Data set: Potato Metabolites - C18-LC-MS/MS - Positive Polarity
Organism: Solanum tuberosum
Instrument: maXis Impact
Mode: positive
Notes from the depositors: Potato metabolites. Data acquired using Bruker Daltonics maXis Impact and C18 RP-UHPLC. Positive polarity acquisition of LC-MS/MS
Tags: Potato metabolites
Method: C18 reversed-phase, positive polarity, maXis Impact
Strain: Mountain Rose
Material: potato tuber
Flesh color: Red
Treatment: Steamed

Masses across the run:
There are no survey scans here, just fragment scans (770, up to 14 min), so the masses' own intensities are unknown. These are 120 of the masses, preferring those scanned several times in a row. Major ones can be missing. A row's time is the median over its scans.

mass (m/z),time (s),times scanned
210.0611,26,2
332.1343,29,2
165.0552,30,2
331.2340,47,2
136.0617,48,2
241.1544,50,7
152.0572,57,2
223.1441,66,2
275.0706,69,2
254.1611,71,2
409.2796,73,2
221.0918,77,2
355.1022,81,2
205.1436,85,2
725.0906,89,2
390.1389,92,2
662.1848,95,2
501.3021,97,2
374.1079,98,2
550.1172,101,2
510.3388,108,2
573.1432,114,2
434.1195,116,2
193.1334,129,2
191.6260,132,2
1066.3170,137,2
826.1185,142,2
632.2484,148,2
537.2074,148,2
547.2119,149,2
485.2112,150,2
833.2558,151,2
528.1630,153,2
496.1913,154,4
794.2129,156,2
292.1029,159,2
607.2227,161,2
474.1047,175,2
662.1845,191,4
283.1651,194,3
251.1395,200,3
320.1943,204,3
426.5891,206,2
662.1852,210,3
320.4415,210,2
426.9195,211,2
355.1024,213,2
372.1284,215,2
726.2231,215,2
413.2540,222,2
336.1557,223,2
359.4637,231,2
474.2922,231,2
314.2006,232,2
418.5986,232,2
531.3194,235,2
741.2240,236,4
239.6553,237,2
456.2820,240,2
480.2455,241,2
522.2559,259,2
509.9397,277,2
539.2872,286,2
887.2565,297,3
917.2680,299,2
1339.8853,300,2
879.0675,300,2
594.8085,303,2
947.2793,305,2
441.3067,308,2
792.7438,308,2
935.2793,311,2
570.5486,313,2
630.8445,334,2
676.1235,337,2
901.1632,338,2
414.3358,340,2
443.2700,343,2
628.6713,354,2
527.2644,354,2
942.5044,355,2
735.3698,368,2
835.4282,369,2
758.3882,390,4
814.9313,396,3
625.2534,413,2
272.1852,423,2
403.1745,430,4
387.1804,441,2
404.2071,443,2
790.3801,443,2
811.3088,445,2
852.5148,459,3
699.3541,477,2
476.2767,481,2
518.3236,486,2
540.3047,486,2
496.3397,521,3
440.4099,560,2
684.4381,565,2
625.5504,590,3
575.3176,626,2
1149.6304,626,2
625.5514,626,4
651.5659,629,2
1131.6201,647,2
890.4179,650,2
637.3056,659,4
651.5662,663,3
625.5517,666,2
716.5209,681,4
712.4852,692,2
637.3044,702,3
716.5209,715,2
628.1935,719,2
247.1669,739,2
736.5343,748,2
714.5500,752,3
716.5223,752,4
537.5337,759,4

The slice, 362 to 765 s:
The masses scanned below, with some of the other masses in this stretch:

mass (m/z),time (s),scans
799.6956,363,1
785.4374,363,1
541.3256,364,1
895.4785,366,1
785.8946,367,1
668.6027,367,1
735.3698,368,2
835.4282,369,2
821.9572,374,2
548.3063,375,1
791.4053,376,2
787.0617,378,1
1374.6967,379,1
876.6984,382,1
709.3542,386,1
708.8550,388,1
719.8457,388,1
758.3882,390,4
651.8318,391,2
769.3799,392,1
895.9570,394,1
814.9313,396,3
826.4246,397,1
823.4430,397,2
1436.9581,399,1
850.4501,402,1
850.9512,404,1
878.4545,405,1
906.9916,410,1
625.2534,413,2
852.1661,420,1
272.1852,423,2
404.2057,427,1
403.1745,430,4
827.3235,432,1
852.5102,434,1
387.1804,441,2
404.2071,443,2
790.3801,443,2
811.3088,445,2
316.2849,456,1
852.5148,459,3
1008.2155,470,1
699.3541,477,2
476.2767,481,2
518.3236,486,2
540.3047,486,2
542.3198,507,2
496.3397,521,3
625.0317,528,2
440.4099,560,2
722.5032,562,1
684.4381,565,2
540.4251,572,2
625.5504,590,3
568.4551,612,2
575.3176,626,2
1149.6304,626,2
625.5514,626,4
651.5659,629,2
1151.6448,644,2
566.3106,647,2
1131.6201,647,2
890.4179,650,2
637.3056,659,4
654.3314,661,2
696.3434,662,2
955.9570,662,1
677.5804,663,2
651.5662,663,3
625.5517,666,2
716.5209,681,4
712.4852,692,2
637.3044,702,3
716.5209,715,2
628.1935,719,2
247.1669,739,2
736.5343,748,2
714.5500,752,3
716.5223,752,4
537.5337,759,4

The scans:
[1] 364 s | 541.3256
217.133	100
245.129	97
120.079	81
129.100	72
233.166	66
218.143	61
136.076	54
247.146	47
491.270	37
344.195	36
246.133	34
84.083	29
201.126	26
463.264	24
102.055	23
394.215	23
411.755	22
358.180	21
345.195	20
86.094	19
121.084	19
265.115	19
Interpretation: Fragments with one fitting formula: 136.076 C8H10NO+, 102.055 C4H8NO2+. Commonly read as 136.076 (tyrosine immonium), though other structures fit. Formula: undetermined. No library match.

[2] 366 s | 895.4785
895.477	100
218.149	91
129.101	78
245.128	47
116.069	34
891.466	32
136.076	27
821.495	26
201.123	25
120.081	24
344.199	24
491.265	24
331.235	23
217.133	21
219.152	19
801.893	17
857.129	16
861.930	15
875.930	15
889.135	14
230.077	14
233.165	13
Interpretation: Fragments with one fitting formula: 136.076 C8H10NO+. Commonly read as 136.076 (tyrosine immonium), though other structures fit. Formula: undetermined. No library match.

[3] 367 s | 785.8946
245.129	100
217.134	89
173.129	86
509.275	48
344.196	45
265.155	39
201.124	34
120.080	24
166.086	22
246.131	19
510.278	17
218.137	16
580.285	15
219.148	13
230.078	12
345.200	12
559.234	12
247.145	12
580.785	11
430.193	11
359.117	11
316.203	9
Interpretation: Formula: undetermined. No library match.

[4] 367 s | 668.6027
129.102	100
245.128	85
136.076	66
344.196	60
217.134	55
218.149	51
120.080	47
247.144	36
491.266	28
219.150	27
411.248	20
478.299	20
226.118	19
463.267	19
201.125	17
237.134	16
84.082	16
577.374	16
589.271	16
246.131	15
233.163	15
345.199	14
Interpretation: Formula: undetermined. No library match.

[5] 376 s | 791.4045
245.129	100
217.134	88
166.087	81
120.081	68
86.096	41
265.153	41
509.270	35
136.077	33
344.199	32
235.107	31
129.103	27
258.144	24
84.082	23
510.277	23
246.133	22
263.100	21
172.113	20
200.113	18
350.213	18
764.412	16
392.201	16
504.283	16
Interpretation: Fragments with one fitting formula: 166.087 C9H12NO2+, 86.096 C5H12N+. Commonly read as 86.096 (leucine or isoleucine immonium), though other structures fit. Formula: undetermined. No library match.

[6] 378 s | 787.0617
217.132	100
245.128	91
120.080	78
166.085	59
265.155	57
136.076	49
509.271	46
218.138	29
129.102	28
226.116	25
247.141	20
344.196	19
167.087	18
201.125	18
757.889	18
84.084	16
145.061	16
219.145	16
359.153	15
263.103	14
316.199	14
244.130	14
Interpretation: Fragments with one fitting formula: 145.061 C5H9N2O3+, 136.076 C8H10NO+. Commonly read as 136.076 (tyrosine immonium), though other structures fit. Formula: undetermined. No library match.

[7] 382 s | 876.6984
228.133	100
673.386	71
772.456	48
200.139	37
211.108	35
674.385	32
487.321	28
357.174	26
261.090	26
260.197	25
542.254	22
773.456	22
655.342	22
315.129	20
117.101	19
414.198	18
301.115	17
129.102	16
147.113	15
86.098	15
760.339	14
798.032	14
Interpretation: Fragments with one fitting formula: 117.101 C5H13N2O+. Formula: undetermined. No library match.

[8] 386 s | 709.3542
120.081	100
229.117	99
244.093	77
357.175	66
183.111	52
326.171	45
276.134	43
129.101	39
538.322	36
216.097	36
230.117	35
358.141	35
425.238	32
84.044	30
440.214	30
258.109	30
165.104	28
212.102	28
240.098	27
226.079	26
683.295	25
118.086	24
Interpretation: Fragments with one fitting formula: 118.086 C5H12NO2+, 84.044 C4H6NO+. Commonly read as 84.044 (glutamate or glutamine fragment), though other structures fit. Formula: undetermined. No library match.

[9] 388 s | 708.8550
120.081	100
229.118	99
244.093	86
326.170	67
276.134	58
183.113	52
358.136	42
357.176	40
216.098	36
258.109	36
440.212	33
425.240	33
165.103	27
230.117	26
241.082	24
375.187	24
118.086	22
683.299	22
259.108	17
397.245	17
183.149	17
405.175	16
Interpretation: Fragments with one fitting formula: 118.086 C5H12NO2+. Formula: undetermined. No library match.

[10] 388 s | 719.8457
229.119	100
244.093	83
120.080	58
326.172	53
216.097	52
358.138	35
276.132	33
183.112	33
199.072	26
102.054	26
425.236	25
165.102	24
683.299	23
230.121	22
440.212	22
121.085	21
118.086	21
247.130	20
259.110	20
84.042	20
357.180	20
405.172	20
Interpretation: Fragments with one fitting formula: 165.102 C9H13N2O+, 118.086 C5H12NO2+, 102.054 C4H8NO2+. Formula: undetermined. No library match.

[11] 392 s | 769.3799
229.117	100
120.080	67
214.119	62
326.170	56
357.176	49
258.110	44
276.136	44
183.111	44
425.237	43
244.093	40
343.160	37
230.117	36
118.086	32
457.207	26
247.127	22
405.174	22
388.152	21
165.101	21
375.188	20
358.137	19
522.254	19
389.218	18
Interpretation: Fragments with one fitting formula: 118.086 C5H12NO2+. Formula: undetermined. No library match.

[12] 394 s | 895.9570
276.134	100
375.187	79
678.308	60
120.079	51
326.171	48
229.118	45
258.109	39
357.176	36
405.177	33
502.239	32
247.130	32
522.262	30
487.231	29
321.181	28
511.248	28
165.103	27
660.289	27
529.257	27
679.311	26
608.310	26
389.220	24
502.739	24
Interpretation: Formula: undetermined. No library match.

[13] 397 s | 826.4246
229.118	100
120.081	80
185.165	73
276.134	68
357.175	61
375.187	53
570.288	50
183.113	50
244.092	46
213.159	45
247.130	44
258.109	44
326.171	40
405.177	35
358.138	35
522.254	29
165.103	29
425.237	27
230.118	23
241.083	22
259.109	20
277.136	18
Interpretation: Formula: undetermined. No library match.

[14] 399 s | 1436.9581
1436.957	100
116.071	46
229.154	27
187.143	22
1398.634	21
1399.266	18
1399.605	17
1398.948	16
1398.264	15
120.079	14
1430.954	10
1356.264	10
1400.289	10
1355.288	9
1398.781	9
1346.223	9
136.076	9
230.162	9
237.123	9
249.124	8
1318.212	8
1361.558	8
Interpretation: Tentative composition C79H140NO17P2+.

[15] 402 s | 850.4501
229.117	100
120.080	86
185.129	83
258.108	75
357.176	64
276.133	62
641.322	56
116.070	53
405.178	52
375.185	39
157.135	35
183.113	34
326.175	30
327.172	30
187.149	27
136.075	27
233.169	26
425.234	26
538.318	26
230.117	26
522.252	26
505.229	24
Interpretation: Fragments with one fitting formula: 116.070 C5H10NO2+. Formula: undetermined. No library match.

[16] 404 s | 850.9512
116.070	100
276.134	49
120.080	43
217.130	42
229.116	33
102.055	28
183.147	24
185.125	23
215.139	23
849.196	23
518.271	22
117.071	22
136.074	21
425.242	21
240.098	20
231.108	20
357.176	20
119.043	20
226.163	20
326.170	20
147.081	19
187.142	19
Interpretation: Fragments with one fitting formula: 117.071 C9H9+, 116.070 C5H10NO2+, 102.055 C4H8NO2+. Formula: undetermined. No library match.

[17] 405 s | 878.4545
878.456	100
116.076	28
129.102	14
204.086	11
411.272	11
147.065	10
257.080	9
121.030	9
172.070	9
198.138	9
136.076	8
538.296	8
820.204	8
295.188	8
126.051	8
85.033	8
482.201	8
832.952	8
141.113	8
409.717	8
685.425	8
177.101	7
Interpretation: Fragments with one fitting formula: 172.070 C6H10N3O3+, 136.076 C8H10NO+. Commonly read as 136.076 (tyrosine immonium), though other structures fit. Formula: undetermined. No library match.

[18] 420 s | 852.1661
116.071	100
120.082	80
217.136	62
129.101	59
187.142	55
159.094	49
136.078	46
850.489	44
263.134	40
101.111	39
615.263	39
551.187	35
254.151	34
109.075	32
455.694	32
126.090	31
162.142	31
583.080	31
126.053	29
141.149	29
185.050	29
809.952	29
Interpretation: Fragments with one fitting formula: 116.071 C5H10NO2+, 109.075 C6H9N2+. Formula: undetermined. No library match.

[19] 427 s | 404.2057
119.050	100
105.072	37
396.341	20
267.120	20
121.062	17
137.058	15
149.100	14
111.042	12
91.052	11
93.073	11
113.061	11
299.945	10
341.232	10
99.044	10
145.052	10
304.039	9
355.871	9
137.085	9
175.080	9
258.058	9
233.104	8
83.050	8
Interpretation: Tentative composition C22H30NO6+. Some main peaks are unassigned, so the spectrum may be mixed.

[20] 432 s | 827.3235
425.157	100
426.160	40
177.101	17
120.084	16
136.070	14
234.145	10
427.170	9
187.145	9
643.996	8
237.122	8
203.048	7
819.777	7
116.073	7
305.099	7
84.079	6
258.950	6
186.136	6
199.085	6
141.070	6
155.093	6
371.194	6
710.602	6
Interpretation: Tentative composition C44H52NaO14+. Another ion of the same compound would help confirm this.
Peak assignments:
  141.070: C11H9+
  305.099: C14H18NaO6+

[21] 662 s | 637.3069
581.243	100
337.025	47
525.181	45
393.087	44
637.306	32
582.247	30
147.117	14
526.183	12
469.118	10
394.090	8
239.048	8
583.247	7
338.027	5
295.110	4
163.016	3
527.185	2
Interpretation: Tentative composition C33H51O8P2+.
Candidates for C33H50O8P2 [M+H]+, with the chance of each:
  CC(C)(C)c1ccc(OP2(=O)OCC3(CO2)COP(=O)(Oc2ccc(C(C)(C)C)cc2C(C)(C)C)OC3)c(C(C)(C)C)c1 (47%)
  none of these (53%)
Peak assignments:
  147.117: C11H15+
  393.087: C15H23O8P2+
  469.118: C21H27O8P2+
  525.181: C25H35O8P2+
  581.243: C29H43O8P2+ (C4H8 lost)
  637.306: C33H51O8P2+ precursor

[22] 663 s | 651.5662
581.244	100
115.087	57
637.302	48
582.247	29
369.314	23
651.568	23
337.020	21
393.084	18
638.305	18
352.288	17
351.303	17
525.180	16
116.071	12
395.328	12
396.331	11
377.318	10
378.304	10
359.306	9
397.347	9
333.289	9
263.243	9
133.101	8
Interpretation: The ion is C39H75N2O5+. A better scan would help confirm this. Some main peaks are unassigned, so the spectrum may be mixed.

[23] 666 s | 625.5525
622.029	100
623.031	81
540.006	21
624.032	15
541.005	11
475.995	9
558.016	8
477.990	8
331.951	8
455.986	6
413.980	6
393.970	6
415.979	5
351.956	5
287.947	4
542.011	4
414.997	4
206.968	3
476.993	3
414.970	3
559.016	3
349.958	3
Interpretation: The ion is C37H73N2O5+. Some main peaks are unassigned, so the spectrum may be mixed.

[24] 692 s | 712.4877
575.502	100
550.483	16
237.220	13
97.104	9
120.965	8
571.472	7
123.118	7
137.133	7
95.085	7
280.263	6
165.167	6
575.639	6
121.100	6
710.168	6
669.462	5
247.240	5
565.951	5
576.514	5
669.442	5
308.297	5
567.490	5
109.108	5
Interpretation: A weak lead: PE 34:4, C39H70NO8P, [M+H]+. A better scan would help confirm this.
Peak assignments:
  95.085: C7H11+
  121.100: C9H13+
  137.133: C10H17+
  237.220: C16H29O+
  280.263: C18H34NO+
  550.483: C34H64NO4+
  567.490: C35H68O3P+
  571.472: C37H63O4+
  575.502: C37H67O4+

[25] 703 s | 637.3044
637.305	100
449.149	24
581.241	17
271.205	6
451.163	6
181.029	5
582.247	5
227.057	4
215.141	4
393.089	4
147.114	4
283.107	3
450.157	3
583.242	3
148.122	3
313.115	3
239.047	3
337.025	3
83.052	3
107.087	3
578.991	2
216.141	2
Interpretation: Losses from the precursor: C4H8 to 581.241. Formula: undetermined. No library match.

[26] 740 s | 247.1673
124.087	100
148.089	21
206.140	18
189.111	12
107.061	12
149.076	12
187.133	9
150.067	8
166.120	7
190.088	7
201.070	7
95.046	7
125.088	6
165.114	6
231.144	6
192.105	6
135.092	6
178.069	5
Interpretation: Tentative composition C12H19N6+. A better scan would help confirm this.
Peak assignments:
  107.061: C6H7N2+
  124.087: C6H10N3+
  135.092: C8H11N2+
  206.140: C10H16N5+ (C2H3N lost)

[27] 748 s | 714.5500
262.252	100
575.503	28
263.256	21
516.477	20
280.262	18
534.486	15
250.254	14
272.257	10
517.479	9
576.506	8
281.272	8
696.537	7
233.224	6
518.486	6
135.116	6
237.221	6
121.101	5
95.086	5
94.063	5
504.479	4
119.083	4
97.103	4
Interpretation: A weak lead: HexCer 34:2;O3, C40H75NO9, [M+H]+.
Peak assignments:
  95.086: C7H11+
  121.101: C9H13+
  135.116: C10H15+
  237.221: C16H29O+
  250.254: C17H32N+
  262.252: C18H32N+
  272.257: C16H34NO2+
  280.262: C18H34NO+
  504.479: C33H62NO2+
  516.477: C34H62NO2+
  534.486: C34H64NO3+
  575.503: C37H67O4+
  696.537: C40H74NO8+ (H2O lost)

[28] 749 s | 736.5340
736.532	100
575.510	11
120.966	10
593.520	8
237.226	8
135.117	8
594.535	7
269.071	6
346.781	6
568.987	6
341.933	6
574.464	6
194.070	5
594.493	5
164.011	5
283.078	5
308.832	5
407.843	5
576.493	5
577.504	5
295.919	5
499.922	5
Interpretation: Elutes with scan 27, and the two masses fit one molecule, C40H75NO9, as [M+H]+ there and [M+Na]+ here. That would make the ion C40H75NNaO9+.

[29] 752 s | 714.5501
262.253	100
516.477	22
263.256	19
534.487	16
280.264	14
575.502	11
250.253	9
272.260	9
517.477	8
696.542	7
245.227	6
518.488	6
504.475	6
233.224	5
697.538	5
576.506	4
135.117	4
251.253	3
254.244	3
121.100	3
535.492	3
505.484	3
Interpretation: A weak lead: HexCer 34:2;O3, C40H75NO9, [M+H]+.
Peak assignments:
  245.227: C18H29+
  250.253: C17H32N+
  262.253: C18H32N+
  272.260: C16H34NO2+
  280.264: C18H34NO+
  504.475: C33H62NO2+
  516.477: C34H62NO2+
  534.487: C34H64NO3+
  575.502: C37H67O4+
  696.542: C40H74NO8+ (H2O lost)

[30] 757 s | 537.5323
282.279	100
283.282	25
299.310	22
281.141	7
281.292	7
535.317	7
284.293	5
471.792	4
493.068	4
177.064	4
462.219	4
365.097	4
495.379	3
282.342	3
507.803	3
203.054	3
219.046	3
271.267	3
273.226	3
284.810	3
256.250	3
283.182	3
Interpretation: Likely formula C34H68N2O2 ([M+H]+, ion C34H69N2O2+). A better scan would help confirm this.
Candidates for C34H68N2O2 [M+H]+, with the chance of each:
  N-[2-(hexadecanoylamino)ethyl]hexadecanamide, CCCCCCCCCCCCCCCC(=O)NCCNC(=O)CCCCCCCCCCCCCCC (33%)
  2-hexyl-N-[2-(2-hexyldecanoylamino)ethyl]decanamide, CCCCCCCCC(CCCCCC)C(=O)NCCNC(=O)C(CCCCCC)CCCCCCCC (4%)
  none of these (63%)
Peak assignments:
  282.279: C18H36NO+
  284.293: C18H38NO+

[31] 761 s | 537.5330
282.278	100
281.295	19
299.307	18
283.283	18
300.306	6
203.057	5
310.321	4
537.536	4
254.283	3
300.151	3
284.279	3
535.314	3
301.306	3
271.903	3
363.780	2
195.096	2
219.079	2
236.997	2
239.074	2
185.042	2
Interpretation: Likely formula C34H68N2O2 ([M+H]+, ion C34H69N2O2+). A better scan would help confirm this.
Candidates for C34H68N2O2 [M+H]+, with the chance of each:
  N-[2-(hexadecanoylamino)ethyl]hexadecanamide, CCCCCCCCCCCCCCCC(=O)NCCNC(=O)CCCCCCCCCCCCCCC (37%)
  2-hexyl-N-[2-(2-hexyldecanoylamino)ethyl]decanamide, CCCCCCCCC(CCCCCC)C(=O)NCCNC(=O)C(CCCCCC)CCCCCCCC (5%)
  none of these (58%)
Peak assignments:
  281.295: C18H37N2+
  282.278: C18H36NO+
  537.536: C34H69N2O2+ precursor

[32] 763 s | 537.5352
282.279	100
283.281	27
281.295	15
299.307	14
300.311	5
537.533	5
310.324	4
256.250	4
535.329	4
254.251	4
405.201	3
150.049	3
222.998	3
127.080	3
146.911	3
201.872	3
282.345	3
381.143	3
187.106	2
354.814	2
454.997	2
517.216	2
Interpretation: Likely formula C34H68N2O2 ([M+H]+, ion C34H69N2O2+). A better scan would help confirm this.
Candidates for C34H68N2O2 [M+H]+, with the chance of each:
  N-[2-(hexadecanoylamino)ethyl]hexadecanamide, CCCCCCCCCCCCCCCC(=O)NCCNC(=O)CCCCCCCCCCCCCCC (37%)
  2-hexyl-N-[2-(2-hexyldecanoylamino)ethyl]decanamide, CCCCCCCCC(CCCCCC)C(=O)NCCNC(=O)C(CCCCCC)CCCCCCCC (5%)
  none of these (58%)
Peak assignments:
  281.295: C18H37N2+
  282.279: C18H36NO+
  537.533: C34H69N2O2+ precursor

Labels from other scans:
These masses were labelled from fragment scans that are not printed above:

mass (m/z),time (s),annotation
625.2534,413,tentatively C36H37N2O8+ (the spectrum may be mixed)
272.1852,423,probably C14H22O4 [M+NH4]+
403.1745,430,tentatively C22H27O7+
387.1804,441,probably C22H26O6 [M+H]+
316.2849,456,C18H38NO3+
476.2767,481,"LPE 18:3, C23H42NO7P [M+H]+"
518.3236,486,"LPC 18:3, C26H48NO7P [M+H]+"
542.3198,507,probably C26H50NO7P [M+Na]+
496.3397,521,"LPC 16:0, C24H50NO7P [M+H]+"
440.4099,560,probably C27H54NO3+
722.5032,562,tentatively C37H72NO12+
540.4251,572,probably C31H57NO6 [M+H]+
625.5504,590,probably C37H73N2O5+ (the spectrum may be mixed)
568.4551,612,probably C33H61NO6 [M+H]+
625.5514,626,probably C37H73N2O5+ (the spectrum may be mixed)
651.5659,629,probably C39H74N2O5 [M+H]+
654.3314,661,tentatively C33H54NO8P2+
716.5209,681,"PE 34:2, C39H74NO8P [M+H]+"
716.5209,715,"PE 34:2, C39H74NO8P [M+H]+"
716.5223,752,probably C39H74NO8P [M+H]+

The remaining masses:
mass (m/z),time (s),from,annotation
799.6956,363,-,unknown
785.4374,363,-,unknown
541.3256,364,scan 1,unknown
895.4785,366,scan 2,unknown
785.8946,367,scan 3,unknown
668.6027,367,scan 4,unknown
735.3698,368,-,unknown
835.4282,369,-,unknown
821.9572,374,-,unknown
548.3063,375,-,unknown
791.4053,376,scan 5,unknown
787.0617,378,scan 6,unknown
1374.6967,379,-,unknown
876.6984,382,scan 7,unknown
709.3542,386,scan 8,unknown
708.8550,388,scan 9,unknown
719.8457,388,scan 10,unknown
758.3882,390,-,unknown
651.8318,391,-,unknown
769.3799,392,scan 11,unknown
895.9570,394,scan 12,unknown
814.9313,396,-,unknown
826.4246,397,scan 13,unknown
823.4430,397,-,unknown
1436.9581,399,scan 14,tentatively C79H140NO17P2+
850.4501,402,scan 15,unknown
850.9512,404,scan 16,unknown
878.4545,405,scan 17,unknown
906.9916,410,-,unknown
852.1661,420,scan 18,unknown
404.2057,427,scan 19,tentatively C22H30NO6+ (the spectrum may be mixed)
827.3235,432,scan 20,tentatively C44H52NaO14+
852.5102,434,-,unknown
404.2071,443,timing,probably [M+NH4]+ of the molecule that gives 387.1804 (C22H26O6)
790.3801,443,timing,probably [2M+NH4]+ of the molecule that gives 387.1804 (C22H26O6)
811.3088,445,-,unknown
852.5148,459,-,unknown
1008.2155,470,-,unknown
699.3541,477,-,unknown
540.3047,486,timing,probably [M+Na]+ of the molecule that gives 518.3236 (LPC 18:3)
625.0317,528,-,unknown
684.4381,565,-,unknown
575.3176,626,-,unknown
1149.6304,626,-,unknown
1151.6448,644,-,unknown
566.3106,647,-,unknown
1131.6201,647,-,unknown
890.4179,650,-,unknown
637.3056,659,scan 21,tentatively C33H51O8P2+
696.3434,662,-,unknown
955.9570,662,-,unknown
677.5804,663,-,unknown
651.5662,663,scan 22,probably C39H75N2O5+ (the spectrum may be mixed)
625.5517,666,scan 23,probably C37H73N2O5+ (the spectrum may be mixed)
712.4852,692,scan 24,"tentatively PE 34:4, C39H70NO8P [M+H]+"
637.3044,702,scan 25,unknown
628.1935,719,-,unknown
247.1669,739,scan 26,tentatively C12H19N6+
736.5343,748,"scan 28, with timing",probably [M+Na]+ of the molecule that gives 714.5500 (tentatively HexCer 34:2;O3)
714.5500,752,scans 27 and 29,"tentatively HexCer 34:2;O3, C40H75NO9 [M+H]+"
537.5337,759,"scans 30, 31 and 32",probably C34H68N2O2 [M+H]+

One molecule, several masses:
- At 441 s, 3 masses probably come from one molecule, C22H26O6: 387.1804 [M+H]+, 404.2071 [M+NH4]+ and 790.3801 [2M+NH4]+.
- At 486 s, 2 masses probably come from one molecule, LPC 18:3 (C26H48NO7P): 518.3236 [M+H]+ and 540.3047 [M+Na]+.
- At 752 s, 2 masses probably come from one molecule, tentatively HexCer 34:2;O3 (C40H75NO9): 714.5500 [M+H]+ and 736.5343 [M+Na]+.